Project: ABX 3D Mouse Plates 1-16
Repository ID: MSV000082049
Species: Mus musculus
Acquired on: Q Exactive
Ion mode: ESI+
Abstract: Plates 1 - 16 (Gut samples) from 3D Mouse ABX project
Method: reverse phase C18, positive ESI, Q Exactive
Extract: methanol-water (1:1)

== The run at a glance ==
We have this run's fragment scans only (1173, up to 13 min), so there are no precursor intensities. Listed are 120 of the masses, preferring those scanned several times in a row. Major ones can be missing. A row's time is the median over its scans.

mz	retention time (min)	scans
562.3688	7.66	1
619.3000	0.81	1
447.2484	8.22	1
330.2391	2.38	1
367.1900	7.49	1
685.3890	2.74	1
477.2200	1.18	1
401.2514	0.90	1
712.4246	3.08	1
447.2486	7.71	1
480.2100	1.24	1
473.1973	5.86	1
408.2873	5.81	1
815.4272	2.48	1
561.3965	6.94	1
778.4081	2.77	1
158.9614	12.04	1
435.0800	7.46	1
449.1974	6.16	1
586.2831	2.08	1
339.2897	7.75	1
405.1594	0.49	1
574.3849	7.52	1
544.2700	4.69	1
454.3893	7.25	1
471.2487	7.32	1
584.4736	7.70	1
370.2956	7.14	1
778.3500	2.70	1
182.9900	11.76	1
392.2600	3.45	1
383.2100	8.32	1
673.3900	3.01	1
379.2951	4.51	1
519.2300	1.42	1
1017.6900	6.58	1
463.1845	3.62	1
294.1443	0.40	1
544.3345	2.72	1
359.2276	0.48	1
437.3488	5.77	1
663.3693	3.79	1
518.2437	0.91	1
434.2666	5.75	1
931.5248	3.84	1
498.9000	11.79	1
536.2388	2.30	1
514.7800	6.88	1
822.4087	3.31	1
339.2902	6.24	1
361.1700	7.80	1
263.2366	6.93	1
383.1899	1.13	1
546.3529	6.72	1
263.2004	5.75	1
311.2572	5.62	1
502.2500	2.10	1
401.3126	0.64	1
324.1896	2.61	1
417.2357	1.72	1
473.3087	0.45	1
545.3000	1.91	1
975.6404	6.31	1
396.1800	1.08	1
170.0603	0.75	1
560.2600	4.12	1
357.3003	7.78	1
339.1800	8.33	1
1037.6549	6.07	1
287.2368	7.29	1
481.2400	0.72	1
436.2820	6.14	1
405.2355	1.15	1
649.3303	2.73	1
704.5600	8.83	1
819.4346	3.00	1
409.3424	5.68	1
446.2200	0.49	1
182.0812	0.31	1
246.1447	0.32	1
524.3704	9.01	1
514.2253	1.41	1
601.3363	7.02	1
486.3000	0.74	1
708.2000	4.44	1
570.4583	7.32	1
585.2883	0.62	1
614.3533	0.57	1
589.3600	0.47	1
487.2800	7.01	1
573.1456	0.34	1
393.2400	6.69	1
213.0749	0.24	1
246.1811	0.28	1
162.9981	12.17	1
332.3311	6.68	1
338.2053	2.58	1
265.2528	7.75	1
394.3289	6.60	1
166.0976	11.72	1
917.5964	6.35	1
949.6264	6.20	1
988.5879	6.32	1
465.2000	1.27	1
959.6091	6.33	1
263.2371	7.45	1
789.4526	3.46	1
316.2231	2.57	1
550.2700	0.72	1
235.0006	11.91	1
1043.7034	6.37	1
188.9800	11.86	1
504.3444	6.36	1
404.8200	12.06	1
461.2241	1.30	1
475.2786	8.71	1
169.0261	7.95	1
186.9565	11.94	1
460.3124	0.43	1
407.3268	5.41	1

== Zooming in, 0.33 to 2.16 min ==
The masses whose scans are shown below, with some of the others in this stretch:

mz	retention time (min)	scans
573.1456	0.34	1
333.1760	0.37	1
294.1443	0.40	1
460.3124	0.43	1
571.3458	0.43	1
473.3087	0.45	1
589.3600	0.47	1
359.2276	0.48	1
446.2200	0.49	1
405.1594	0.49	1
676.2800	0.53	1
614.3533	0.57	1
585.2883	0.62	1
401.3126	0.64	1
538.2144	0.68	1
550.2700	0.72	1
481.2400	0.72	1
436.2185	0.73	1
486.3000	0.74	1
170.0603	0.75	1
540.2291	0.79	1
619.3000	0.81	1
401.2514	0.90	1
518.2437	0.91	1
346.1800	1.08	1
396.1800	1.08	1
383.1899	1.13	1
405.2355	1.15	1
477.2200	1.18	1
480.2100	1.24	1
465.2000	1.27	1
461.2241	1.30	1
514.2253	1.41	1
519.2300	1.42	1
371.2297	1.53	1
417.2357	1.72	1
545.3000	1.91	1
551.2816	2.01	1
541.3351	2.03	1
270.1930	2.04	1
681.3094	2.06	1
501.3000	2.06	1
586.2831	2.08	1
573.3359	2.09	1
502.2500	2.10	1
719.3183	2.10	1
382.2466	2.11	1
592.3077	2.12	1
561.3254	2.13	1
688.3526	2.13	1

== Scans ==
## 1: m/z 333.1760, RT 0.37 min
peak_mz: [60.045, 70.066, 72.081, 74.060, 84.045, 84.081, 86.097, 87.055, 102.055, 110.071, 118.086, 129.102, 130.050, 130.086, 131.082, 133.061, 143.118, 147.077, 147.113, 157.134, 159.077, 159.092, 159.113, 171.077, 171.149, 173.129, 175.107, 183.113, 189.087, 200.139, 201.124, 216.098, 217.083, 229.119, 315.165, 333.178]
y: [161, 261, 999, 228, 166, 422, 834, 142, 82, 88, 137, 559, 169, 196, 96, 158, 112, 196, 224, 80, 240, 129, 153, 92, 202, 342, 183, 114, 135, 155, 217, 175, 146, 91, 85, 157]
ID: Likely formula C13H24N4O6 ([M+H]+, ion C13H25N4O6+). Confidence 0.96.
Fragment ions: 60.045 = C2H6NO+; 70.066 = C4H8N+; 72.081 = C4H10N+; 74.060 = C3H8NO+; 84.045 = C4H6NO+; 84.081 = C5H10N+; 86.097 = C5H12N+; 87.055 = C3H7N2O+; 102.055 = C4H8NO2+; 110.071 = C5H8N3+; 118.086 = C5H12NO2+; 130.050 = C5H8NO3+; 130.086 = C6H12NO2+; 131.082 = C5H11N2O2+; 133.061 = C4H9N2O3+; 143.118 = C7H15N2O+; 147.077 = C5H11N2O3+; 147.113 = C6H15N2O2+; 157.134 = C8H17N2O+; 159.077 = C6H11N2O3+; 159.092 = C10H11N2+; 159.113 = C7H15N2O2+; 171.077 = C7H11N2O3+; 171.149 = C9H19N2O+; 173.129 = C8H17N2O2+; 175.107 = C7H15N2O3+; 183.113 = C9H15N2O2+; 189.087 = C7H13N2O4+; 200.139 = C9H18N3O2+; 201.124 = C9H17N2O3+; 216.098 = C8H14N3O4+; 217.083 = C8H13N2O5+; 229.119 = C10H17N2O4+; 333.178 = C13H25N4O6+ (precursor)

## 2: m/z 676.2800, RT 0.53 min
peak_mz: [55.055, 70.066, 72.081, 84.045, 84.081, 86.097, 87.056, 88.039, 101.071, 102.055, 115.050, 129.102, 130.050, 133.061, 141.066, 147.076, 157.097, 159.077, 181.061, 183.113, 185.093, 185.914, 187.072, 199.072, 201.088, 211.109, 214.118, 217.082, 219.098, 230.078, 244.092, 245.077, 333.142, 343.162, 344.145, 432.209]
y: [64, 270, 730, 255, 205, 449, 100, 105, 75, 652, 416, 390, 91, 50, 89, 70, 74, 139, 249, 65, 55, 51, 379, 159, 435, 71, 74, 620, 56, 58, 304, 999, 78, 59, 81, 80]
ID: Likely formula C26H41N7O14 ([M+H]+, ion C26H42N7O14+). Confidence 0.98. Class: Polypeptides.
Ranked candidates for C26H41N7O14 [M+H]+: CC(NC(=O)C(CCC(=O)O)NC(=O)CNC(=O)CNC(=O)C(NC(=O)C(CCC(=O)O)NC(=O)C(N)CC(=O)O)C(C)C)C(=O)O (in silico) (0.15); not listed (0.85)
Fragment ions: 55.055 = C4H7+; 70.066 = C4H8N+; 72.081 = C4H10N+; 84.045 = C4H6NO+; 84.081 = C5H10N+; 86.097 = C5H12N+; 87.056 = C3H7N2O+; 88.039 = C3H6NO2+; 101.071 = C4H9N2O+; 102.055 = C4H8NO2+; 115.050 = C4H7N2O2+; 130.050 = C5H8NO3+; 133.061 = C4H9N2O3+; 141.066 = C6H9N2O2+; 147.076 = C5H11N2O3+; 157.097 = C7H13N2O2+; 159.077 = C6H11N2O3+; 181.061 = C8H9N2O3+; 183.113 = C9H15N2O2+; 187.072 = C7H11N2O4+; 199.072 = C8H11N2O4+; 211.109 = C10H15N2O3+; 214.118 = C9H16N3O3+; 217.082 = C8H13N2O5+; 244.092 = C9H14N3O5+; 245.077 = C9H13N2O6+; 333.142 = C12H21N4O7+; 343.162 = C14H23N4O6+

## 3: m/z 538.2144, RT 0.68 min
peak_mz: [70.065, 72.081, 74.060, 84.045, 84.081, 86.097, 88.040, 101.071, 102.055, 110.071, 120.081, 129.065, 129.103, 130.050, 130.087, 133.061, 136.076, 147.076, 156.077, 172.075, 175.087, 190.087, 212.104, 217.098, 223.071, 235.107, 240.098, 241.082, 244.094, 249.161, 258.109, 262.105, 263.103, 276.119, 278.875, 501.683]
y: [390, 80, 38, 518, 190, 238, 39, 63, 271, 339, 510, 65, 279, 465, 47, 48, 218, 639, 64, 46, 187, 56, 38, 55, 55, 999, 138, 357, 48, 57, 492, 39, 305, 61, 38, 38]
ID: Likely formula C23H31N5O10 ([M+H]+, ion C23H32N5O10+). Confidence 0.99. Class: Polypeptides.
Ranked candidates for C23H31N5O10 [M+H]+: NC(=O)CCC(NC(=O)C(CCC(=O)O)NC(=O)C(Cc1ccccc1)NC(=O)C(N)CC(=O)O)C(=O)O (in silico) (0.16); not listed (0.84)
Fragment ions: 70.065 = C4H8N+; 72.081 = C4H10N+; 84.045 = C4H6NO+; 84.081 = C5H10N+; 86.097 = C5H12N+; 101.071 = C4H9N2O+; 102.055 = C4H8NO2+; 110.071 = C5H8N3+; 120.081 = C8H10N+; 129.065 = C5H9N2O2+; 130.050 = C5H8NO3+; 130.087 = C6H12NO2+; 133.061 = C4H9N2O3+; 136.076 = C8H10NO+; 147.076 = C5H11N2O3+; 156.077 = C6H10N3O2+; 172.075 = C11H10NO+; 175.087 = C10H11N2O+; 190.087 = C11H12NO2+; 217.098 = C12H13N2O2+; 223.071 = C10H11N2O4+; 235.107 = C12H15N2O3+; 240.098 = C10H14N3O4+; 241.082 = C10H13N2O5+; 258.109 = C10H16N3O5+; 263.103 = C13H15N2O4+; 276.119 = C10H18N3O6+

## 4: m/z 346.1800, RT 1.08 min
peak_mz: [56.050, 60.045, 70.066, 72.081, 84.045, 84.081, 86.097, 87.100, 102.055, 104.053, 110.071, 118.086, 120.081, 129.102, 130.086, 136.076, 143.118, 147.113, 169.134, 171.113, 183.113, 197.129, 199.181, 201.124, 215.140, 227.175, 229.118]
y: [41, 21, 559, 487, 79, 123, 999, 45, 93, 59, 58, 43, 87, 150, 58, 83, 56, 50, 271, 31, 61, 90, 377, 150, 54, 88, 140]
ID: Likely formula C15H27N3O4S ([M+H]+, ion C15H28N3O4S+). Confidence 0.96. Class: Carboxylic acids and derivatives.
Ranked candidates for C15H27N3O4S [M+H]+: Pro-Val-Met, CSCCC(NC(=O)C(NC(=O)C1CCCN1)C(C)C)C(=O)O (0.08); Pro-Met-Val, CSCCC(NC(=O)C1CCCN1)C(=O)NC(C(=O)O)C(C)C (0.03); not listed (0.89)
Fragment ions: 56.050 = C3H6N+; 70.066 = C4H8N+; 72.081 = C4H10N+; 84.045 = C4H6NO+; 84.081 = C5H10N+; 86.097 = C5H12N+; 102.055 = C4H8NO2+; 104.053 = C4H10NS+; 110.071 = C5H8N3+; 118.086 = C5H12NO2+; 120.081 = C8H10N+; 130.086 = C6H12NO2+; 136.076 = C8H10NO+; 143.118 = C7H15N2O+; 147.113 = C6H15N2O2+; 169.134 = C9H17N2O+; 183.113 = C9H15N2O2+; 197.129 = C10H17N2O2+; 199.181 = C11H23N2O+; 201.124 = C9H17N2O3+; 215.140 = C10H19N2O3+; 227.175 = C12H23N2O2+; 229.118 = C10H17N2O4+

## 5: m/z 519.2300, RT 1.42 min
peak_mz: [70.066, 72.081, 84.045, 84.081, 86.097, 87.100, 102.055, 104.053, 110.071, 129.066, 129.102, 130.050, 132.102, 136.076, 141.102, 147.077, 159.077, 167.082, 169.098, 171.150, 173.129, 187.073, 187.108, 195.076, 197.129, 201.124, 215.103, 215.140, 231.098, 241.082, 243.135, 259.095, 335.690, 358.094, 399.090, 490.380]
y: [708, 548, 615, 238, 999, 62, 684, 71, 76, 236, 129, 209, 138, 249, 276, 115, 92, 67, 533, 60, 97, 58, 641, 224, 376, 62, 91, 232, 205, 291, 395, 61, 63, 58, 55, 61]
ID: Likely formula C21H34N4O11 ([M+H]+, ion C21H35N4O11+). Confidence 0.96.
Ranked candidates for C21H34N4O11 [M+H]+: CC(C)CC(NC(=O)C(CCC(=O)O)NC(=O)C(CCC(=O)O)NC(=O)C(N)CCC(=O)O)C(=O)O (in silico) (0.09); CCC(C)C(NC(=O)C(CCC(=O)O)NC(=O)C(CCC(=O)O)NC(=O)C(N)CCC(=O)O)C(=O)O (in silico) (0.06); not listed (0.85)
Fragment ions: 70.066 = C4H8N+; 72.081 = C4H10N+; 84.045 = C4H6NO+; 84.081 = C5H10N+; 86.097 = C5H12N+; 102.055 = C4H8NO2+; 110.071 = C5H8N3+; 129.066 = C5H9N2O2+; 130.050 = C5H8NO3+; 132.102 = C6H14NO2+; 136.076 = C8H10NO+; 141.102 = C7H13N2O+; 147.077 = C5H11N2O3+; 159.077 = C6H11N2O3+; 167.082 = C8H11N2O2+; 169.098 = C8H13N2O2+; 171.150 = C9H19N2O+; 173.129 = C8H17N2O2+; 187.108 = C8H15N2O3+; 195.076 = C9H11N2O3+; 197.129 = C10H17N2O2+; 201.124 = C9H17N2O3+; 215.103 = C9H15N2O4+; 215.140 = C10H19N2O3+; 231.098 = C9H15N2O5+; 241.082 = C10H13N2O5+; 243.135 = C11H19N2O4+; 358.094 = C18H16NO7+

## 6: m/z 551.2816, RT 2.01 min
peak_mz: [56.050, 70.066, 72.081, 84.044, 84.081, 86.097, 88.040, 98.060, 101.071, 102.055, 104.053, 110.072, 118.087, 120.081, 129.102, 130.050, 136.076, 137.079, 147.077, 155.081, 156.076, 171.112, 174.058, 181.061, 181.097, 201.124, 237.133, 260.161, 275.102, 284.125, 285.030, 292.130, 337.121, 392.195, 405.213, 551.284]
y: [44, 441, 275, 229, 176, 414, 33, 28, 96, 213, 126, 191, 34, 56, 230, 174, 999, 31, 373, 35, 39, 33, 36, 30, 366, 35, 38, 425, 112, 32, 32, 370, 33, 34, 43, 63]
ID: Fragments with one fitting formula: 147.077 C5H11N2O3+, 136.076 C8H10NO+, 130.050 C5H8NO3+, 120.081 C8H10N+, 102.055 C4H8NO2+, 101.071 C4H9N2O+, 86.097 C5H12N+, 84.081 C5H10N+, 84.044 C4H6NO+, 72.081 C4H10N+, 70.066 C4H8N+. No formula scored well. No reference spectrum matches.

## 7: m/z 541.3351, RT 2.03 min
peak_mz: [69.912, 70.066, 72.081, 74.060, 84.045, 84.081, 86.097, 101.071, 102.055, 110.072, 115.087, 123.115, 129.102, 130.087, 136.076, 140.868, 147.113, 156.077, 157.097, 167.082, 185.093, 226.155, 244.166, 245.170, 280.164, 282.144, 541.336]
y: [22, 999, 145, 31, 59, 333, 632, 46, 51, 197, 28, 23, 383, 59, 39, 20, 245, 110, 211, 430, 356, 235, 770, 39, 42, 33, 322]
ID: Tentative composition C25H45N6O7+. Confidence 0.88.
Fragment ions: 70.066 = C4H8N+; 72.081 = C4H10N+; 84.045 = C4H6NO+; 84.081 = C5H10N+; 86.097 = C5H12N+; 101.071 = C4H9N2O+; 102.055 = C4H8NO2+; 110.072 = C5H8N3+; 130.087 = C6H12NO2+; 147.113 = C6H15N2O2+; 156.077 = C6H10N3O2+; 157.097 = C7H13N2O2+; 167.082 = C8H11N2O2+; 185.093 = C8H13N2O3+; 226.155 = C11H20N3O2+; 244.166 = C11H22N3O3+; 541.336 = C25H45N6O7+ (precursor)

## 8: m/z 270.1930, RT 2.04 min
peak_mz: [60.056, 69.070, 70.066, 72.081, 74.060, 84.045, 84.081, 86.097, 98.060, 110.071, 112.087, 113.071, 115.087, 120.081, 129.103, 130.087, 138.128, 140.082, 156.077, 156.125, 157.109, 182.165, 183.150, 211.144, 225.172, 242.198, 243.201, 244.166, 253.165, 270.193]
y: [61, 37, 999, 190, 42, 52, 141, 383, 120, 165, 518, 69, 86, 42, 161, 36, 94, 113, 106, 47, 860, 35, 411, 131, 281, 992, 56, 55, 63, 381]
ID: Tentative composition C12H24N5O2+. Confidence 0.82. Class: Carboxylic acids and derivatives.
Fragment ions: 70.066 = C4H8N+; 72.081 = C4H10N+; 74.060 = C3H8NO+; 84.045 = C4H6NO+; 84.081 = C5H10N+; 86.097 = C5H12N+; 98.060 = C5H8NO+; 110.071 = C5H8N3+; 112.087 = C5H10N3+; 113.071 = C5H9N2O+; 115.087 = C5H11N2O+; 120.081 = C8H10N+; 138.128 = C9H16N+; 140.082 = C6H10N3O+; 156.077 = C6H10N3O2+; 156.125 = C6H14N5+; 157.109 = C6H13N4O+; 183.150 = C10H19N2O+ loss of C2H5N3O; 211.144 = C11H19N2O2+ loss of CH5N3; 225.172 = C11H21N4O+ loss of CH3NO; 242.198 = C11H24N5O+ loss of CO; 253.165 = C12H21N4O2+ loss of NH3; 270.193 = C12H24N5O2+ (precursor)

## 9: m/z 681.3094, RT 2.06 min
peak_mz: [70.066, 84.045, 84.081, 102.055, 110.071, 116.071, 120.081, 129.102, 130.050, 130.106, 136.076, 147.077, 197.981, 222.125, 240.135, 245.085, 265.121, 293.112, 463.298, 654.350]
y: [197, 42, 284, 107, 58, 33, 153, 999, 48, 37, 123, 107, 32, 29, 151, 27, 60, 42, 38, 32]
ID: Likely formula C30H44N6O12 ([M+H]+, ion C30H45N6O12+). A better scan would help confirm this. Confidence 0.85.
Fragment ions: 70.066 = C4H8N+; 84.045 = C4H6NO+; 84.081 = C5H10N+; 102.055 = C4H8NO2+; 110.071 = C5H8N3+; 120.081 = C8H10N+; 130.050 = C5H8NO3+; 136.076 = C8H10NO+; 147.077 = C5H11N2O3+; 240.135 = C11H18N3O3+

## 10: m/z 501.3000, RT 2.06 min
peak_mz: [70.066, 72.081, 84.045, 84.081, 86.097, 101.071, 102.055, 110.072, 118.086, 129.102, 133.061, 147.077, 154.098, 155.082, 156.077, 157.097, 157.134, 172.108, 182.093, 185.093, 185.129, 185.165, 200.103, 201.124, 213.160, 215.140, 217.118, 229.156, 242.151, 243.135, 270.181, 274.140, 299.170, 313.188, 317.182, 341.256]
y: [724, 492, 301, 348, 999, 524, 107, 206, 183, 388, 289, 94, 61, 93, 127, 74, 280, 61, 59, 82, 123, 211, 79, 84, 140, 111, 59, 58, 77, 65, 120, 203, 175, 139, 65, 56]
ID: Fragments with one fitting formula: 172.108 C7H14N3O2+, 157.134 C8H17N2O+, 157.097 C7H13N2O2+, 155.082 C7H11N2O2+, 147.077 C5H11N2O3+, 118.086 C5H12NO2+, 110.072 C5H8N3+, 102.055 C4H8NO2+, 101.071 C4H9N2O+, 86.097 C5H12N+, 84.081 C5H10N+, 84.045 C4H6NO+, 72.081 C4H10N+, 70.066 C4H8N+. No formula scored well. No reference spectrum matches.

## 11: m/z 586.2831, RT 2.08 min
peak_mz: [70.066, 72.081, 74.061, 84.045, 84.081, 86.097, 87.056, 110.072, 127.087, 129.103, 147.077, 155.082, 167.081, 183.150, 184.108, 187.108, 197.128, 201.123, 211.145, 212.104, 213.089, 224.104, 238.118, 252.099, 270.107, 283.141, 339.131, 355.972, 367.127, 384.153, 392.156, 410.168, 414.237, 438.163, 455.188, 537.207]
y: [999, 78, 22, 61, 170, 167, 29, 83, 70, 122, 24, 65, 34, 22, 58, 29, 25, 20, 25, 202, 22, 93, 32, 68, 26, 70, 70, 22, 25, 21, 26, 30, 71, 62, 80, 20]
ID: Tentative composition C24H40N7O10+. This spectrum alone may not be enough to confirm it. Confidence 0.59.
Fragment ions: 70.066 = C4H8N+; 72.081 = C4H10N+; 84.045 = C4H6NO+; 84.081 = C5H10N+; 86.097 = C5H12N+; 110.072 = C5H8N3+; 127.087 = C6H11N2O+; 155.082 = C7H11N2O2+; 184.108 = C8H14N3O2+; 212.104 = C9H14N3O3+; 224.104 = C10H14N3O3+; 283.141 = C12H19N4O4+; 339.131 = C14H19N4O6+; 438.163 = C18H24N5O8+; 455.188 = C18H27N6O8+

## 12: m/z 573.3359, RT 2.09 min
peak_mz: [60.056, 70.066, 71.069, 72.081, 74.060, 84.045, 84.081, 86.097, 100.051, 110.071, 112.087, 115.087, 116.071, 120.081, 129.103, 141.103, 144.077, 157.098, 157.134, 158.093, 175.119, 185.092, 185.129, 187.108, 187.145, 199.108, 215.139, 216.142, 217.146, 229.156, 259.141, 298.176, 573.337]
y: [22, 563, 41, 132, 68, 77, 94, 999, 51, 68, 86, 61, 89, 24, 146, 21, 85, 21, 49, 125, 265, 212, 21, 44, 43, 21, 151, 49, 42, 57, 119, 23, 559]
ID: Tentative composition C24H45N8O8+. Confidence 0.64.
Fragment ions: 70.066 = C4H8N+; 72.081 = C4H10N+; 74.060 = C3H8NO+; 84.045 = C4H6NO+; 84.081 = C5H10N+; 86.097 = C5H12N+; 100.051 = C3H6N3O+; 110.071 = C5H8N3+; 112.087 = C5H10N3+; 115.087 = C5H11N2O+; 116.071 = C5H10NO2+; 144.077 = C5H10N3O2+; 157.134 = C8H17N2O+; 158.093 = C6H12N3O2+; 175.119 = C6H15N4O2+; 185.092 = C8H13N2O3+; 187.108 = C8H15N2O3+; 187.145 = C9H19N2O2+; 215.139 = C10H19N2O3+; 229.156 = C11H21N2O3+; 573.337 = C24H45N8O8+ (precursor)

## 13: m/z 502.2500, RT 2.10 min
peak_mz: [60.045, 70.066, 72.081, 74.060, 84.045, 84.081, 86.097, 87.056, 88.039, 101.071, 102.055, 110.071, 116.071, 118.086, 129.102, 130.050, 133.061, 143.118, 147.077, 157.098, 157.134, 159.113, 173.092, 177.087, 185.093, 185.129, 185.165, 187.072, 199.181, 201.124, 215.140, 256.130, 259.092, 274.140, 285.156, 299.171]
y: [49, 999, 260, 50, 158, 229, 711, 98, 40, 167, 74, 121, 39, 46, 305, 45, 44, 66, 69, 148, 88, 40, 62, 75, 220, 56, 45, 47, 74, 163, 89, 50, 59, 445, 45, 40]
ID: Likely formula C21H35N5O9 ([M+H]+, ion C21H36N5O9+). A better scan would help confirm this. Confidence 0.81.
Fragment ions: 60.045 = C2H6NO+; 70.066 = C4H8N+; 72.081 = C4H10N+; 74.060 = C3H8NO+; 84.045 = C4H6NO+; 84.081 = C5H10N+; 86.097 = C5H12N+; 87.056 = C3H7N2O+; 88.039 = C3H6NO2+; 101.071 = C4H9N2O+; 102.055 = C4H8NO2+; 110.071 = C5H8N3+; 118.086 = C5H12NO2+; 130.050 = C5H8NO3+; 133.061 = C4H9N2O3+; 143.118 = C7H15N2O+; 147.077 = C5H11N2O3+; 157.098 = C7H13N2O2+; 157.134 = C8H17N2O+; 173.092 = C7H13N2O3+; 177.087 = C6H13N2O4+; 185.093 = C8H13N2O3+; 185.129 = C9H17N2O2+; 185.165 = C10H21N2O+; 187.072 = C7H11N2O4+; 199.181 = C11H23N2O+; 201.124 = C9H17N2O3+; 256.130 = C11H18N3O4+; 259.092 = C10H15N2O6+; 274.140 = C11H20N3O5+; 285.156 = C12H21N4O4+

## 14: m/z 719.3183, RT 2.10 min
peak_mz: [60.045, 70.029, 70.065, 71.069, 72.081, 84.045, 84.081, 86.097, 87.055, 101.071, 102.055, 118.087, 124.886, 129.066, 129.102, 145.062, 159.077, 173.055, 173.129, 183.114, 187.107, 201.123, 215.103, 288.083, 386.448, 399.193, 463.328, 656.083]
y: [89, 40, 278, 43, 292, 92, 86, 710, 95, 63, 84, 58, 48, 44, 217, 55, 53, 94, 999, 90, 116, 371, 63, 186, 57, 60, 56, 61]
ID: Tentative composition C28H47N8O14+. Confidence 0.69.
Fragment ions: 60.045 = C2H6NO+; 70.065 = C4H8N+; 72.081 = C4H10N+; 84.045 = C4H6NO+; 84.081 = C5H10N+; 86.097 = C5H12N+; 87.055 = C3H7N2O+; 101.071 = C4H9N2O+; 102.055 = C4H8NO2+; 118.087 = C5H12NO2+; 129.066 = C5H9N2O2+; 145.062 = C5H9N2O3+; 159.077 = C6H11N2O3+; 173.055 = C6H9N2O4+; 173.129 = C8H17N2O2+; 187.107 = C8H15N2O3+; 201.123 = C9H17N2O3+; 215.103 = C9H15N2O4+; 399.193 = C22H27N2O5+

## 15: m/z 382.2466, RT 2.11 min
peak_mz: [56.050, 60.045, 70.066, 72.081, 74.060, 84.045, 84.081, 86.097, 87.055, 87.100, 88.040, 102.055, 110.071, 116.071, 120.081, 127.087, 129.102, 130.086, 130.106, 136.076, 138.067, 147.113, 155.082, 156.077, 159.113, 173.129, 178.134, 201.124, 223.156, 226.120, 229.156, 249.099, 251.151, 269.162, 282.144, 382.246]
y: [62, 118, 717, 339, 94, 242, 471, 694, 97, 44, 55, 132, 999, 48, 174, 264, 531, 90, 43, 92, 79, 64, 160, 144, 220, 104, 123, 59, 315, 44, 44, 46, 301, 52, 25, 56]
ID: Tentatively CCC(C)C(NC(=O)C(Cc1cnc[nH]1)NC(=O)C(N)CC(C)C)C(=O)O or a related isomer (C18H31N5O4, [M+H]+). Confidence 0.52. Class: Polypeptides.
Fragment ions: 56.050 = C3H6N+; 60.045 = C2H6NO+; 70.066 = C4H8N+; 72.081 = C4H10N+; 74.060 = C3H8NO+; 84.045 = C4H6NO+; 84.081 = C5H10N+; 86.097 = C5H12N+; 87.055 = C3H7N2O+; 88.040 = C3H6NO2+; 102.055 = C4H8NO2+; 110.071 = C5H8N3+; 116.071 = C5H10NO2+; 120.081 = C8H10N+; 127.087 = C6H11N2O+; 130.086 = C6H12NO2+; 136.076 = C8H10NO+; 138.067 = C6H8N3O+; 147.113 = C6H15N2O2+; 155.082 = C7H11N2O2+; 156.077 = C6H10N3O2+; 159.113 = C7H15N2O2+; 173.129 = C8H17N2O2+; 178.134 = C10H16N3+; 201.124 = C9H17N2O3+; 223.156 = C11H19N4O+; 229.156 = C11H21N2O3+; 251.151 = C12H19N4O2+; 269.162 = C12H21N4O3+; 382.246 = C18H32N5O4+ (precursor)

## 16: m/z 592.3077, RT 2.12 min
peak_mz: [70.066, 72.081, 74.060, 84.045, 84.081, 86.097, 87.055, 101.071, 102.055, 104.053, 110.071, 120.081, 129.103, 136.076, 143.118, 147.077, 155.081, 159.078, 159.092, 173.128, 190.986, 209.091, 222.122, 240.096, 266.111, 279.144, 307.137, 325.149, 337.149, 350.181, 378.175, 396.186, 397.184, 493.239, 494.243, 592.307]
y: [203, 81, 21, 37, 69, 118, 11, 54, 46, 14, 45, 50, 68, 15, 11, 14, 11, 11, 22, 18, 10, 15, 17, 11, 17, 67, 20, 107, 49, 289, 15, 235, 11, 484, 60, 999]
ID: Tentative composition C25H43N7NaO8+. Confidence 0.59.
Fragment ions: 70.066 = C4H8N+; 72.081 = C4H10N+; 74.060 = C3H8NO+; 84.045 = C4H6NO+; 84.081 = C5H10N+; 86.097 = C5H12N+; 101.071 = C4H9N2O+; 102.055 = C4H8NO2+; 110.071 = C5H8N3+; 120.081 = C8H10N+; 159.092 = C10H11N2+; 325.149 = C12H22N4NaO5+; 337.149 = C13H22N4NaO5+; 396.186 = C15H27N5NaO6+; 592.307 = C25H43N7NaO8+ (precursor)

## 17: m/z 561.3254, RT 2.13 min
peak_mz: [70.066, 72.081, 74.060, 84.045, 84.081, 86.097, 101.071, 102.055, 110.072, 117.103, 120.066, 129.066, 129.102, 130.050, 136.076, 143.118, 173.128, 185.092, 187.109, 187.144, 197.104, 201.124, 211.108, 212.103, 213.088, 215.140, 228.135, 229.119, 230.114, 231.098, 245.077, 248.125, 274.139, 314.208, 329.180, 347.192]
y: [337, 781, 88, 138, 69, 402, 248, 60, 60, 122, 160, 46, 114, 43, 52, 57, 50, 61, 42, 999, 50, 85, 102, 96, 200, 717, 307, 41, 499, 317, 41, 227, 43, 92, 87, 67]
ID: Likely formula C24H44N6O9 ([M+H]+, ion C24H45N6O9+). Confidence 0.72.
Fragment ions: 70.066 = C4H8N+; 72.081 = C4H10N+; 74.060 = C3H8NO+; 84.045 = C4H6NO+; 84.081 = C5H10N+; 86.097 = C5H12N+; 101.071 = C4H9N2O+; 102.055 = C4H8NO2+; 110.072 = C5H8N3+; 117.103 = C5H13N2O+; 120.066 = C4H10NO3+; 129.066 = C5H9N2O2+; 130.050 = C5H8NO3+; 136.076 = C8H10NO+; 143.118 = C7H15N2O+; 173.128 = C8H17N2O2+; 185.092 = C8H13N2O3+; 187.109 = C8H15N2O3+; 187.144 = C9H19N2O2+; 197.104 = C8H13N4O2+; 201.124 = C9H17N2O3+; 211.108 = C10H15N2O3+; 212.103 = C9H14N3O3+; 213.088 = C9H13N2O4+; 215.140 = C10H19N2O3+; 228.135 = C10H18N3O3+; 229.119 = C10H17N2O4+; 230.114 = C9H16N3O4+; 245.077 = C9H13N2O6+; 248.125 = C9H18N3O5+; 274.139 = C11H20N3O5+; 314.208 = C15H28N3O4+; 329.180 = C13H29O9+; 347.192 = C14H27N4O6+

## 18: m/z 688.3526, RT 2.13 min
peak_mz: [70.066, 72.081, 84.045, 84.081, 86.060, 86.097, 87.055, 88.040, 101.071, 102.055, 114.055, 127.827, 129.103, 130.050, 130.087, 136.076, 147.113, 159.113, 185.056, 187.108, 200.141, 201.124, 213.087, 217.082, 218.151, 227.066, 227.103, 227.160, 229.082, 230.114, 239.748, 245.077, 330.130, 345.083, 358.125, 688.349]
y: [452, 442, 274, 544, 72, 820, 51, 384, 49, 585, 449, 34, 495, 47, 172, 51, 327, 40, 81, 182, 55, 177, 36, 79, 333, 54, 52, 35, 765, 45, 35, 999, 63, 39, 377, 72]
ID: Tentative composition C29H50N7O12+. Confidence 0.62.
Fragment ions: 70.066 = C4H8N+; 72.081 = C4H10N+; 84.045 = C4H6NO+; 84.081 = C5H10N+; 86.060 = C4H8NO+; 86.097 = C5H12N+; 87.055 = C3H7N2O+; 88.040 = C3H6NO2+; 101.071 = C4H9N2O+; 102.055 = C4H8NO2+; 114.055 = C5H8NO2+; 130.050 = C5H8NO3+; 130.087 = C6H12NO2+; 136.076 = C8H10NO+; 147.113 = C6H15N2O2+; 159.113 = C7H15N2O2+; 185.056 = C7H9N2O4+; 187.108 = C8H15N2O3+; 201.124 = C9H17N2O3+; 217.082 = C8H13N2O5+; 218.151 = C9H20N3O3+; 227.066 = C9H11N2O5+; 229.082 = C9H13N2O5+; 245.077 = C9H13N2O6+; 688.349 = C29H50N7O12+ (precursor)

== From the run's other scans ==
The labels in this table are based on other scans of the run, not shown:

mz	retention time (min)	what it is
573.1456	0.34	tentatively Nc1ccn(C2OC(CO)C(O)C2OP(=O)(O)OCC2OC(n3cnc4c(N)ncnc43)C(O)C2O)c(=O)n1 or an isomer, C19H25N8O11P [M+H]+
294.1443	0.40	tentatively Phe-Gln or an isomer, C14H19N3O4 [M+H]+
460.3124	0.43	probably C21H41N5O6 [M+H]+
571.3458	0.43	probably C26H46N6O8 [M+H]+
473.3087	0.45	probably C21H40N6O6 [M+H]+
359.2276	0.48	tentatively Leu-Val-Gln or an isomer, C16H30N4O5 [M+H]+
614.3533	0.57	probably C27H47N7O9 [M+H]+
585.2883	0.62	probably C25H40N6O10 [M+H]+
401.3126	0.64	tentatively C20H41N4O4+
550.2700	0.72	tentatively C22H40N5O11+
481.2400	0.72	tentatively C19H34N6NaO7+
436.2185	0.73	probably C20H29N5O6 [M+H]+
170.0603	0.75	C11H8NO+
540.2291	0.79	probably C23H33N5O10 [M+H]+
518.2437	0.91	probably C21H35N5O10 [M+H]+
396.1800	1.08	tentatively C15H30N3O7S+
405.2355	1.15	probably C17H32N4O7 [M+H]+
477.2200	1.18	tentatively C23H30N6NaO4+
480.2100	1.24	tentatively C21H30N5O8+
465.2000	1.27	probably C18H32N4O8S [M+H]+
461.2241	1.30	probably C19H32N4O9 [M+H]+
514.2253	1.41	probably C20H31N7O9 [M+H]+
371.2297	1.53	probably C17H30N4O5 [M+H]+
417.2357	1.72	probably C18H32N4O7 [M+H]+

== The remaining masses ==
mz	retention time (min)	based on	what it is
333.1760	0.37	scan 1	probably C13H24N4O6 [M+H]+
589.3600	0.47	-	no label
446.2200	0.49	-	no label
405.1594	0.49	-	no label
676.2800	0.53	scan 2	probably C26H41N7O14 [M+H]+
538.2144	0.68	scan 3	probably C23H31N5O10 [M+H]+
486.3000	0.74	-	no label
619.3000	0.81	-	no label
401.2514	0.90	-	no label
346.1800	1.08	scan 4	probably C15H27N3O4S [M+H]+
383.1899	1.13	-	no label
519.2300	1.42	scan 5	probably C21H34N4O11 [M+H]+
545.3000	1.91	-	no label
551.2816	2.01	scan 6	no label
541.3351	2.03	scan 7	tentatively C25H45N6O7+
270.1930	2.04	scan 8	tentatively C12H24N5O2+
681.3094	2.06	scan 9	probably C30H44N6O12 [M+H]+
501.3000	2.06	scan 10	no label
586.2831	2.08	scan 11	tentatively C24H40N7O10+
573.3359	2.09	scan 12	tentatively C24H45N8O8+
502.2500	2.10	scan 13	probably C21H35N5O9 [M+H]+
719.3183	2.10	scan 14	tentatively C28H47N8O14+
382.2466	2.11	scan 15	tentatively CCC(C)C(NC(=O)C(Cc1cnc[nH]1)NC(=O)C(N)CC(C)C)C(=O)O or an isomer, C18H31N5O4 [M+H]+
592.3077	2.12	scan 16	tentatively C25H43N7NaO8+
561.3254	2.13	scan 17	probably C24H44N6O9 [M+H]+
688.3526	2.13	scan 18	tentatively C29H50N7O12+